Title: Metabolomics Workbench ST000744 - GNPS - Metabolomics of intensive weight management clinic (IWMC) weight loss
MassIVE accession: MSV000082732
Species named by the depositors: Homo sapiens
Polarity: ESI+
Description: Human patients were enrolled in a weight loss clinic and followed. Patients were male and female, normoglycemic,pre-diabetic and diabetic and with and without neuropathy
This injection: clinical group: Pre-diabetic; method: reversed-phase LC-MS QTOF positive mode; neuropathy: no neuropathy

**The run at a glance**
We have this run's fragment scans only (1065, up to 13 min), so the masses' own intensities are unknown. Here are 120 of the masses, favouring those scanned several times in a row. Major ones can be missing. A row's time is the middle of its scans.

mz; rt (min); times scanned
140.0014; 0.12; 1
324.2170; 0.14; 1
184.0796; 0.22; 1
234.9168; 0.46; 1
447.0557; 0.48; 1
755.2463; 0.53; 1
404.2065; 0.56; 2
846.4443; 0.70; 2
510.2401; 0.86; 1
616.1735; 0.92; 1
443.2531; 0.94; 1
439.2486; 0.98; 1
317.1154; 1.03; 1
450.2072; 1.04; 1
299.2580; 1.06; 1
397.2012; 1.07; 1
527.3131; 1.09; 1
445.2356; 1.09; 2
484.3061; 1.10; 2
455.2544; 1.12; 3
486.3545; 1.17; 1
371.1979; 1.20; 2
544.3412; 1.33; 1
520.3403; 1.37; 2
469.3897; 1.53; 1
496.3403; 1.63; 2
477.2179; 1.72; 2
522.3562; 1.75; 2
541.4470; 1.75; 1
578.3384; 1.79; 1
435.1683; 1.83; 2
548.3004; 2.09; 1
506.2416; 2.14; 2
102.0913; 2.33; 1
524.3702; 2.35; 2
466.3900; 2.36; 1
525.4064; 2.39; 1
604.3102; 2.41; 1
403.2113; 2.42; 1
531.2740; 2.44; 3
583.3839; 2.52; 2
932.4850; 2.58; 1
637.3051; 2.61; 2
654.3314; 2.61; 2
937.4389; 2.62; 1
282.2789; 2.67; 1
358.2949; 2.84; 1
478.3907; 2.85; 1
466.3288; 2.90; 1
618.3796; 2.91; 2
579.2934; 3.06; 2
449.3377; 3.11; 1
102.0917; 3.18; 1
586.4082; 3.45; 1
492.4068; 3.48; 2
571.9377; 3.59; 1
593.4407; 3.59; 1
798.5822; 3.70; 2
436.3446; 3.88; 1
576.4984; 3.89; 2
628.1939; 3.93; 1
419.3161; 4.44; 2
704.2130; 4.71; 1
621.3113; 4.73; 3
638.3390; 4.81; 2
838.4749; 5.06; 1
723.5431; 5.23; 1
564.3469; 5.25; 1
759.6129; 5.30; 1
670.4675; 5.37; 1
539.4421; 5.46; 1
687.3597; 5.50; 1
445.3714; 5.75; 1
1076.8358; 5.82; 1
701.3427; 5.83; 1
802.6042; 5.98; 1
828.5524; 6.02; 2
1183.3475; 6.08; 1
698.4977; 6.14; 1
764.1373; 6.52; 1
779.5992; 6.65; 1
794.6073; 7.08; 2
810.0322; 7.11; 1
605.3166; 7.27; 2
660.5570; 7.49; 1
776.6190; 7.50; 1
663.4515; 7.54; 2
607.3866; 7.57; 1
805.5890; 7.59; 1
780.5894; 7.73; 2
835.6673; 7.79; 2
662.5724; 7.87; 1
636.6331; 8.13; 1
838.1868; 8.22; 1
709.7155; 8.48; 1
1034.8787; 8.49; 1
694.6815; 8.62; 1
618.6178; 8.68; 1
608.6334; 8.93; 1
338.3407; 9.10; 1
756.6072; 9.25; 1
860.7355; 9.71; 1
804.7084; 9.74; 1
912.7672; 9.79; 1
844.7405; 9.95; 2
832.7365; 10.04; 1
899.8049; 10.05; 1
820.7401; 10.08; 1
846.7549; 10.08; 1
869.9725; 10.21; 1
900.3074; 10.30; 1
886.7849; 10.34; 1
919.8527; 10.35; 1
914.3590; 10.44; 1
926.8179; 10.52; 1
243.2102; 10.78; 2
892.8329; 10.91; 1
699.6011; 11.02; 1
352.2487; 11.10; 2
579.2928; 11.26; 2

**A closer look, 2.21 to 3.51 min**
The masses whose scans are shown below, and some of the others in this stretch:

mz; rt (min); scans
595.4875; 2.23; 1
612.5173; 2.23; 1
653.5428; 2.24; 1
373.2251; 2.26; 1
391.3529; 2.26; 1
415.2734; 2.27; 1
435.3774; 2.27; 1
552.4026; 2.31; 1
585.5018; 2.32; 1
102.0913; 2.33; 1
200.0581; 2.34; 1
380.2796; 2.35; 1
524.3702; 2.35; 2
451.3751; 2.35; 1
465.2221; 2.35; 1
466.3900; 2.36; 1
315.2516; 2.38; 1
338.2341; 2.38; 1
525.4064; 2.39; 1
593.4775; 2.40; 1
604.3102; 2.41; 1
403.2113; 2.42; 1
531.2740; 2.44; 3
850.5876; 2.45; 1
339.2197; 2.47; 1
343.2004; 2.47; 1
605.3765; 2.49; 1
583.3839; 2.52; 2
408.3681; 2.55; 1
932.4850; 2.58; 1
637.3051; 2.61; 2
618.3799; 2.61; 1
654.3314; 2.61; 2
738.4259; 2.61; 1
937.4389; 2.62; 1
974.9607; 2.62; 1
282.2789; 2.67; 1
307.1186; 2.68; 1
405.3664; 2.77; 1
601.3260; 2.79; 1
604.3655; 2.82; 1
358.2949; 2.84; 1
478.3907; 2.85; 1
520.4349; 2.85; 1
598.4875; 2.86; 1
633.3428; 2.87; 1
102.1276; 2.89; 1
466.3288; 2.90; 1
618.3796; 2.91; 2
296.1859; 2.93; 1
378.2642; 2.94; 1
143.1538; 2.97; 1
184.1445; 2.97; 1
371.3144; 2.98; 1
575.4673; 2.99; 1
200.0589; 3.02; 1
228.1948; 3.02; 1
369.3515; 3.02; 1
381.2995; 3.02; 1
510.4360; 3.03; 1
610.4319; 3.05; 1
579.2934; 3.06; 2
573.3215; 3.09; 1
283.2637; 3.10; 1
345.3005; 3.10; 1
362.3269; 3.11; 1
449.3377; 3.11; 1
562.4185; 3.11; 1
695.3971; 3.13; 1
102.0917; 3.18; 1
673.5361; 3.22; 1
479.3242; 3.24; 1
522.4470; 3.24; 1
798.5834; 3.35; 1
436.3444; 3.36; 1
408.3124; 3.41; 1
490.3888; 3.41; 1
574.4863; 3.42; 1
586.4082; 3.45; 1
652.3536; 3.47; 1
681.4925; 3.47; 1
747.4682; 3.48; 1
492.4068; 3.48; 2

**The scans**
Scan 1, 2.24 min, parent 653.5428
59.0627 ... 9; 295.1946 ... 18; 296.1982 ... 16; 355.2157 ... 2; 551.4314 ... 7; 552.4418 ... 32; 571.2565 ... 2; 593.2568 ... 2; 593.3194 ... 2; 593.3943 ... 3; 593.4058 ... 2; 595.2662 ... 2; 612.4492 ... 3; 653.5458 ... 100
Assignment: Tentative composition C38H73N2O6+. This ion alone may not settle the call.

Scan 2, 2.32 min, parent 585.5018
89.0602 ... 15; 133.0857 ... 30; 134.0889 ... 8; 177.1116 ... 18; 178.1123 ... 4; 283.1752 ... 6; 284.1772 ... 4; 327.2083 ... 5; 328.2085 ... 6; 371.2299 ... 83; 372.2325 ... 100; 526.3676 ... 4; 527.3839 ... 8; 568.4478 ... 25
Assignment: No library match. No confident formula. Low-mass fragments fit 133.0857 C6H13O3+, 89.0602 C4H9O2+. Commonly read as 133.0857 (polyethylene glycol unit), though other structures fit.

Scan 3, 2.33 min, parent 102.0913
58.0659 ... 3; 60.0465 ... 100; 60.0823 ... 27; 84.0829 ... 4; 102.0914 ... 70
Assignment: Tentative composition C5H12NO+.

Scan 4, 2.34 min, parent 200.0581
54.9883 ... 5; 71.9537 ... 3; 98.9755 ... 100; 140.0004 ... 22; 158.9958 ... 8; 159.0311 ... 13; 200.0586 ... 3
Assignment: Reads as calcium adduct ion (CaC7H14NO3+). Estimated probability 0.58.

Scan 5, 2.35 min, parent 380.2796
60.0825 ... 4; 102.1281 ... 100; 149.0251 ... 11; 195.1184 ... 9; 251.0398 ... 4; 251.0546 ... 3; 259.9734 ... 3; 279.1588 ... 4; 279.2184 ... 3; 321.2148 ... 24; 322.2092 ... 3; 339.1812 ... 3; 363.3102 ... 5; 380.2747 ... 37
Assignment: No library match. Formula candidates: C22H38NO4+, score 0.64. Low-mass fragments fit 102.1281 C6H16N+.

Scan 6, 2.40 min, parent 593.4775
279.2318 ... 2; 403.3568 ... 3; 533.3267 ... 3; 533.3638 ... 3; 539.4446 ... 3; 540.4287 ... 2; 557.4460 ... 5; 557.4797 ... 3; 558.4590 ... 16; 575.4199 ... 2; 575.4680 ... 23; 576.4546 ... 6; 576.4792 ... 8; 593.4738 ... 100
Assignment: Ion formula C36H65O6+; adduct and structure open.

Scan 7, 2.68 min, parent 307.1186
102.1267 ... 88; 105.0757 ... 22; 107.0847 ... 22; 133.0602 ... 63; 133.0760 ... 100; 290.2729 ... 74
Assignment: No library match. No confident formula. Low-mass fragments fit 133.0760 C8H9N2+, 107.0847 C8H11+, 102.1267 C6H16N+.

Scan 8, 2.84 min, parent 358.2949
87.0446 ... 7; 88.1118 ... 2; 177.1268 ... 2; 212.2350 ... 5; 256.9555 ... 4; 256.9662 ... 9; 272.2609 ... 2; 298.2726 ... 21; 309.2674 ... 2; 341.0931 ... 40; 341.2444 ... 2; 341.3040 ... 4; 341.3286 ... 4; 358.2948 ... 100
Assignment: Tentative composition C20H40NO4+.

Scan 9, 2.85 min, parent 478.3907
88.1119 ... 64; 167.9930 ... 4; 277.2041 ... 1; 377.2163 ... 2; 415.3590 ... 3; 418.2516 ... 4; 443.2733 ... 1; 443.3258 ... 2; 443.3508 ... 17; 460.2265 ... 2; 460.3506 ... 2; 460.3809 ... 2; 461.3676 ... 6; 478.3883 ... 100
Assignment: Tentative composition C29H52NO4+. This scan alone may not settle the call. Estimated probability 0.89.
Peak formulas, by exact mass: 88.1119 = C5H14N+; 443.3508 = C29H47O3+; 478.3883 = C29H52NO4+ (precursor)

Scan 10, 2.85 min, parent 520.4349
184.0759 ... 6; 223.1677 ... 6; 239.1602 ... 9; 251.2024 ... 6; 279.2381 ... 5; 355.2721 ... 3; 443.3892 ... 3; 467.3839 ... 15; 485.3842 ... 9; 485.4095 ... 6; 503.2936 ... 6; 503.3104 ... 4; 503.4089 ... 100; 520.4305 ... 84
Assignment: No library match. Formula candidates: C32H58NO4+, score 0.69. If right, neutral C32H54O4, [M+NH4]+. Under C32H58NO4+: peaks explained: 503.4089 C32H55O4+, 223.1677 C14H23O2+, 184.0759 C12H10NO+.

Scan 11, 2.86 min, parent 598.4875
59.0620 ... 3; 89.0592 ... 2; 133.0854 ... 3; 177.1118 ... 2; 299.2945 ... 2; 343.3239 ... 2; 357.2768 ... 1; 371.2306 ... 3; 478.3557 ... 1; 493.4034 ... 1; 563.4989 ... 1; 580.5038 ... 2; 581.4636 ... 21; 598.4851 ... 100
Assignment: [M+NH4]+ of C31H64O9; a weak lead is CCCCCCCCCCCCCCCOCCOCCOCCOCCOCCOCCOCCOCCO or something close to it. This scan alone may not settle the call. Estimated probability 0.54.
Peak formulas, by exact mass: 299.2945 = C19H39O2+; 581.4636 = C31H65O9+; 598.4851 = C31H68NO9+ (precursor)

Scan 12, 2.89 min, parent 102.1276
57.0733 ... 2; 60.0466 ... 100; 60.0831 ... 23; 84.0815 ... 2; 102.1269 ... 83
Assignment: Tentative composition C6H16N+.

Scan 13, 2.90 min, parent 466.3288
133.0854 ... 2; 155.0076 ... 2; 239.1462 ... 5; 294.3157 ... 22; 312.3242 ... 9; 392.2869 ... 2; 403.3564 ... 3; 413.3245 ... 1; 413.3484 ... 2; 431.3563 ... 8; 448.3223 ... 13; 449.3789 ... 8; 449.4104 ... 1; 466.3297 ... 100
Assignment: Ion formula C23H49NO6P+; adduct and structure open. This scan alone may not settle the call.

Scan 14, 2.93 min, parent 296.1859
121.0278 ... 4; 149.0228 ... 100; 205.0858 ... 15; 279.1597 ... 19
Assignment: [M+NH4]+ of C16H22O4; probably Dibutyl phthalate, CCCCOC(=O)c1ccccc1C(=O)OCCCC or a near isomer. Estimated probability 0.90. Likely class: Benzene and substituted derivatives.
Peak formulas, by exact mass: 149.0228 = C8H5O3+; 279.1597 = C16H23O4+
Chance of each structure for C16H22O4 [M+NH4]+: Dibutyl phthalate, CCCCOC(=O)c1ccccc1C(=O)OCCCC: 0.45; Diisobutyl phthalate, CC(C)COC(=O)c1ccccc1C(=O)OCC(C)C: 0.03; other: 0.52

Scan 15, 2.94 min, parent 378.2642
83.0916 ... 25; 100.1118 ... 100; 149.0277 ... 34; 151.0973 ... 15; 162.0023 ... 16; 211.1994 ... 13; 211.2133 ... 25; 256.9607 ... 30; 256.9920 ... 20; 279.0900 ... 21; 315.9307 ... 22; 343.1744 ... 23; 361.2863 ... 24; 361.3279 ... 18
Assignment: Tentative composition C22H36NO4+.

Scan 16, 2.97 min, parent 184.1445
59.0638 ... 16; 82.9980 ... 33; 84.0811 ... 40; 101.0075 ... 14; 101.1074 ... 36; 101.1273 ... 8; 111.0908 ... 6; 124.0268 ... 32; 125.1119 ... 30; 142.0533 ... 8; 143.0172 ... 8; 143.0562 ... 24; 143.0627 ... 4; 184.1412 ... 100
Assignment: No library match. No confident formula. Low-mass fragments fit 111.0908 C6H11N2+, 101.1074 C5H13N2+, 84.0811 C5H10N+. Commonly read as 84.0811 (lysine or pipecolate immonium), though other structures fit.

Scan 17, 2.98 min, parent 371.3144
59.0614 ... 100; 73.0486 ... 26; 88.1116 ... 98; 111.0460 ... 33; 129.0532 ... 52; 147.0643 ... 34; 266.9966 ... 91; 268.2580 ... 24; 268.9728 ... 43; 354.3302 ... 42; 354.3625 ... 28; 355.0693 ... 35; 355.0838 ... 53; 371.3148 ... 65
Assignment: Ion formula C22H43O4+; adduct and structure open. This scan alone may not settle the call.

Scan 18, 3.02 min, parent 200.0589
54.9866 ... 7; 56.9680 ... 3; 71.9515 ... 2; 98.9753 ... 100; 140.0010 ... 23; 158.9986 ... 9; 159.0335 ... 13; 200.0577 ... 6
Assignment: Reads as calcium adduct ion (CaC7H14NO3+). Estimated probability 0.58.

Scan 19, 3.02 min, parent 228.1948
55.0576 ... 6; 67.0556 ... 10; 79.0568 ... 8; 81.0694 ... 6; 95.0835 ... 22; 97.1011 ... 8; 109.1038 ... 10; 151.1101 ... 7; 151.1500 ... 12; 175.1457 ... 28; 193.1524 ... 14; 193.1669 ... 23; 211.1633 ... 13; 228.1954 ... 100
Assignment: Ion formula C13H26NO2+; adduct and structure open. This scan alone may not settle the call.

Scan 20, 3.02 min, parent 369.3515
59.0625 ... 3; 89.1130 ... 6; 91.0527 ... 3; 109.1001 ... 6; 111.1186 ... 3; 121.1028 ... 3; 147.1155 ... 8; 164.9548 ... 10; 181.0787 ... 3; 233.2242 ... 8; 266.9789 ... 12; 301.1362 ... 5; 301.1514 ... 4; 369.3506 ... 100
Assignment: Tentative composition C27H45+. This scan alone may not settle the call.

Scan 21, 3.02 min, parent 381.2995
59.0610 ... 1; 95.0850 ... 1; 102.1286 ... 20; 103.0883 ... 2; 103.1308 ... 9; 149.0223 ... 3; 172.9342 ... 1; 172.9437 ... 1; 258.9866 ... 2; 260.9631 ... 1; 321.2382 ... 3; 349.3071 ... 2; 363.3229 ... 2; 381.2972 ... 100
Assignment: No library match. No confident formula. Low-mass fragments fit 95.0850 C7H11+, 59.0610 C2H7N2+.

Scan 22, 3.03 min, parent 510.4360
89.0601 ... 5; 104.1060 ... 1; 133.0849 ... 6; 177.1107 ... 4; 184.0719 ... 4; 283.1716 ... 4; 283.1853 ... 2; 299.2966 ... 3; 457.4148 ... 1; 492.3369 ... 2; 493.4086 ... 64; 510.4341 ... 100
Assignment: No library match. No confident formula. Precursor loses NH3 to 493.4086. Low-mass fragments fit 89.0601 C4H9O2+.

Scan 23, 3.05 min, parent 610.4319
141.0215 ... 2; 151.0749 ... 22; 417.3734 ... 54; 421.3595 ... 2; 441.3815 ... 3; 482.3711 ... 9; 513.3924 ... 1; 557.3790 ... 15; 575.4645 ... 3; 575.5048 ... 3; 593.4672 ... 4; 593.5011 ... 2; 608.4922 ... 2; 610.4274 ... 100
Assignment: Ion C34H60NO8+, likely [M+NH4]+ of C34H56O8; structure open. Estimated probability 0.91. Likely class: Prenol lipids. This scan alone may not settle the call.
Peak formulas, by exact mass: 151.0749 = C9H11O2+; 417.3734 = C28H49O2+; 610.4274 = C34H60NO8+ (precursor)
Chance of each structure for C34H56O8 [M+NH4]+: Cc1c(OC2OC(C(=O)O)C(O)C(O)C2O)cc2c(c1C)OC(C)(CCCC(C)CCCC(C)CCCC(C)C)CC2 (in silico): 0.15; other: 0.85

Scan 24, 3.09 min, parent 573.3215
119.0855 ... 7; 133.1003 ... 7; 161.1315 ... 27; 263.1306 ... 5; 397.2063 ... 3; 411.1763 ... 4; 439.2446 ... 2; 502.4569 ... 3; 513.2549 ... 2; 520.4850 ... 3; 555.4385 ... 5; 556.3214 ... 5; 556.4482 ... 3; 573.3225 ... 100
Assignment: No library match. No confident formula. Low-mass fragments fit 161.1315 C12H17+, 133.1003 C10H13+, 119.0855 C9H11+.

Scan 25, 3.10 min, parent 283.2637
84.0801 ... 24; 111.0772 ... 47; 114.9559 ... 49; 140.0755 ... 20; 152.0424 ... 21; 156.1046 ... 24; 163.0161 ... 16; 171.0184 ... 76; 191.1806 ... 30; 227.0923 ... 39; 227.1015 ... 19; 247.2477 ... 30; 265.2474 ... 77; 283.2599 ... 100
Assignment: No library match. No confident formula.

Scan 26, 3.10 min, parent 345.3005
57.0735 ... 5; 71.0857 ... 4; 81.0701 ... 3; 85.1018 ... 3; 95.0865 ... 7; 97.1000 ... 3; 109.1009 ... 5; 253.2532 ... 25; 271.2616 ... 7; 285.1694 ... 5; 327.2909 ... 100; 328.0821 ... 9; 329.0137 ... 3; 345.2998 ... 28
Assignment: Tentative composition C20H41O4+. This scan alone may not settle the call.

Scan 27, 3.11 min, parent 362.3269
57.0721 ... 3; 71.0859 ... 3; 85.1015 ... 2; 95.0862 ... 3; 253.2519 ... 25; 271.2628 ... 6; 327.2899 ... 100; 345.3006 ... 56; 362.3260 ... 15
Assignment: Probably MG 17:0, C20H40O4, as [M+NH4]+. Estimated probability 0.83.
Peak formulas, by exact mass: 253.2519 = C17H33O+; 271.2628 = C17H35O2+; 327.2899 = C20H39O3+; 345.3006 = C20H41O4+; 362.3260 = C20H44NO4+ (precursor)

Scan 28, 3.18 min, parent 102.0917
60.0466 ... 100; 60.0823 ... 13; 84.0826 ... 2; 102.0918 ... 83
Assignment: Tentative composition C5H12NO+.

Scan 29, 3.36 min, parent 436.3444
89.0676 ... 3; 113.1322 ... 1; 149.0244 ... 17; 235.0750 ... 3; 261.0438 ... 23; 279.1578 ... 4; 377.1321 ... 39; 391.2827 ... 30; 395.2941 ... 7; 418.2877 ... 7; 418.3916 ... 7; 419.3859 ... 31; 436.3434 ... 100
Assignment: Ion C26H46NO4+, likely [M+NH4]+ of C26H42O4; structure open.

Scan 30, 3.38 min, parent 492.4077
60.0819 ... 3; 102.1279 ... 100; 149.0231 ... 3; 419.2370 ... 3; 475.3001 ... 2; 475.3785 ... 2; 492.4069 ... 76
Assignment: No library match. Formula candidates: C27H58NO4S+, score 0.28. Low-mass fragments fit 102.1279 C6H16N+.

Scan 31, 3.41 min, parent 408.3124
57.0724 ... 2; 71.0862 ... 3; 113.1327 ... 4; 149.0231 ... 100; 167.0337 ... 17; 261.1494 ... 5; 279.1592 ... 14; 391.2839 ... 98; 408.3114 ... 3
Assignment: Ion C24H42NO4+, likely [M+NH4]+ of C24H38O4; structure open. Estimated probability 0.87. Likely class: Benzene and substituted derivatives.
Peak formulas, by exact mass: 149.0231 = C8H5O3+; 167.0337 = C8H7O4+; 279.1592 = C16H23O4+; 391.2839 = C24H39O4+; 408.3114 = C24H42NO4+ (precursor)

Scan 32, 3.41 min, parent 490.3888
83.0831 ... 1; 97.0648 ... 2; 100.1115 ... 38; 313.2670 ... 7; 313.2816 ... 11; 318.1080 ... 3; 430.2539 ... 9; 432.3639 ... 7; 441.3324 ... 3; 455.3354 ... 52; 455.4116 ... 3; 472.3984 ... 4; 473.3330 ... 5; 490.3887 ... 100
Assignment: Tentative composition C30H52NO4+. This scan alone may not settle the call.

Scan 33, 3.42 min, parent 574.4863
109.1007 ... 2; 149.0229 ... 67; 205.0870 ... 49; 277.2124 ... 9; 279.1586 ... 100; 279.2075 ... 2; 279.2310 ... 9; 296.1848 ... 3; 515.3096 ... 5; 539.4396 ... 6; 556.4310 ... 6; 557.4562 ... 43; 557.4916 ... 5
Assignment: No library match. Formula candidates: C33H68NO4S+, score 0.23. Precursor loses NH3 to 557.4562.

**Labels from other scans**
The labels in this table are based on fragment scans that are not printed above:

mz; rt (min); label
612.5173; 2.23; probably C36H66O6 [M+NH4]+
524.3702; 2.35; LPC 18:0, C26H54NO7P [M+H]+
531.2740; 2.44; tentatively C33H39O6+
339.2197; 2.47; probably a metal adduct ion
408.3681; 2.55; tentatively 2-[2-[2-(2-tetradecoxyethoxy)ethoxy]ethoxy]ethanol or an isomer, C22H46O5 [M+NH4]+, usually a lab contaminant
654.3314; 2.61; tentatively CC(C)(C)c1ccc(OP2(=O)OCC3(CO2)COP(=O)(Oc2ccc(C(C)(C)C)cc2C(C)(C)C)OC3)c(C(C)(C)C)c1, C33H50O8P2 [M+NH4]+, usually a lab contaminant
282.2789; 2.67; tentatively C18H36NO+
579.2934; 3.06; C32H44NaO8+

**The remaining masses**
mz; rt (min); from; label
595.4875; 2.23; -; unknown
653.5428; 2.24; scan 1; tentatively C38H73N2O6+
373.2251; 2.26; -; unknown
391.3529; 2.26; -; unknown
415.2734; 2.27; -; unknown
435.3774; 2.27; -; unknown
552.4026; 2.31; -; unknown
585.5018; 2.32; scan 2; unknown
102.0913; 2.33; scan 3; tentatively C5H12NO+
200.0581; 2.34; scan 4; probably a calcium adduct ion
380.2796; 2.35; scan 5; unknown
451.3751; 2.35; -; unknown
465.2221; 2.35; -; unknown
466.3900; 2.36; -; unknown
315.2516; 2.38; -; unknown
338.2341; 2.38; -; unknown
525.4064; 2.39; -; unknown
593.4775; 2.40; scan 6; probably C36H65O6+
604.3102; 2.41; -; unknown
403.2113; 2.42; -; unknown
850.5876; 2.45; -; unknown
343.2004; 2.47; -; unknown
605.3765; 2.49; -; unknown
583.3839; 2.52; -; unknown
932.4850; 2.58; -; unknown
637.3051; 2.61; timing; probably [M+H]+ of the molecule that gives 654.3314 (C33H50O8P2), usually a lab contaminant
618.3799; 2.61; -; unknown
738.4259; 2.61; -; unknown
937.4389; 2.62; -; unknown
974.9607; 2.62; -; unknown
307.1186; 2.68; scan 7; unknown
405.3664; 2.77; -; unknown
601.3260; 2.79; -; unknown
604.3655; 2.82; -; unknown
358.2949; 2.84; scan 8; tentatively C20H40NO4+
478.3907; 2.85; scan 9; tentatively C29H52NO4+
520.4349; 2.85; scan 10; unknown
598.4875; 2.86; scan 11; tentatively CCCCCCCCCCCCCCCOCCOCCOCCOCCOCCOCCOCCOCCO or an isomer, C31H64O9 [M+NH4]+, usually a lab contaminant
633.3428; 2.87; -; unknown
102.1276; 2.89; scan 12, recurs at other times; tentatively C6H16N+ (perhaps background, or a peak's tail)
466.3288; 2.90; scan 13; probably C23H49NO6P+
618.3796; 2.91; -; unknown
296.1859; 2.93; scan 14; likely Dibutyl phthalate or an isomer, C16H22O4 [M+NH4]+, usually a lab contaminant
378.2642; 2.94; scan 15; tentatively C22H36NO4+
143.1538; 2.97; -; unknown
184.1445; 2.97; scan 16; unknown
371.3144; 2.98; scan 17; probably C22H43O4+
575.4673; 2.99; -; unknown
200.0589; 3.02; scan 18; probably a calcium adduct ion
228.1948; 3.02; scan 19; probably C13H26NO2+
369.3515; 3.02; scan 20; tentatively C27H45+
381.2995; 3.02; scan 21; unknown
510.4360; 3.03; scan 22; unknown
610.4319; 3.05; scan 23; probably C34H56O8 [M+NH4]+
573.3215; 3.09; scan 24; unknown
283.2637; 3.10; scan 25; unknown
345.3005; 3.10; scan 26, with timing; probably [M+H]+ of the molecule that gives 362.3269 (likely MG 17:0)
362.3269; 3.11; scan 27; likely MG 17:0, C20H40O4 [M+NH4]+
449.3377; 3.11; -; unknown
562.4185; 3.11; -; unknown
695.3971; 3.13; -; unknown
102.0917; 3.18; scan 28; tentatively C5H12NO+
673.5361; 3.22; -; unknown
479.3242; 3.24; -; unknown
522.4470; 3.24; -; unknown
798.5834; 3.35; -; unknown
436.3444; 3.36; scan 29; probably C26H42O4 [M+NH4]+
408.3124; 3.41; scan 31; probably C24H38O4 [M+NH4]+
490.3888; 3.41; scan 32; tentatively C30H52NO4+
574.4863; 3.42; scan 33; unknown
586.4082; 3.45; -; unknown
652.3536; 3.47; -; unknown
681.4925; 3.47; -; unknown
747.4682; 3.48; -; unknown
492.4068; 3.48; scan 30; unknown

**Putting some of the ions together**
- At 2.61 min, 2 masses probably come from one molecule, tentatively CC(C)(C)c1ccc(OP2(=O)OCC3(CO2)COP(=O)(Oc2ccc(C(C)(C)C)cc2C(C)(C)C)OC3)c(C(C)(C)C)c1 (C33H50O8P2), usually a lab contaminant: 654.3314 [M+NH4]+ and 637.3051 [M+H]+.
- At 3.11 min, 2 masses probably come from one molecule, likely MG 17:0 (C20H40O4): 362.3269 [M+NH4]+ and 345.3005 [M+H]+.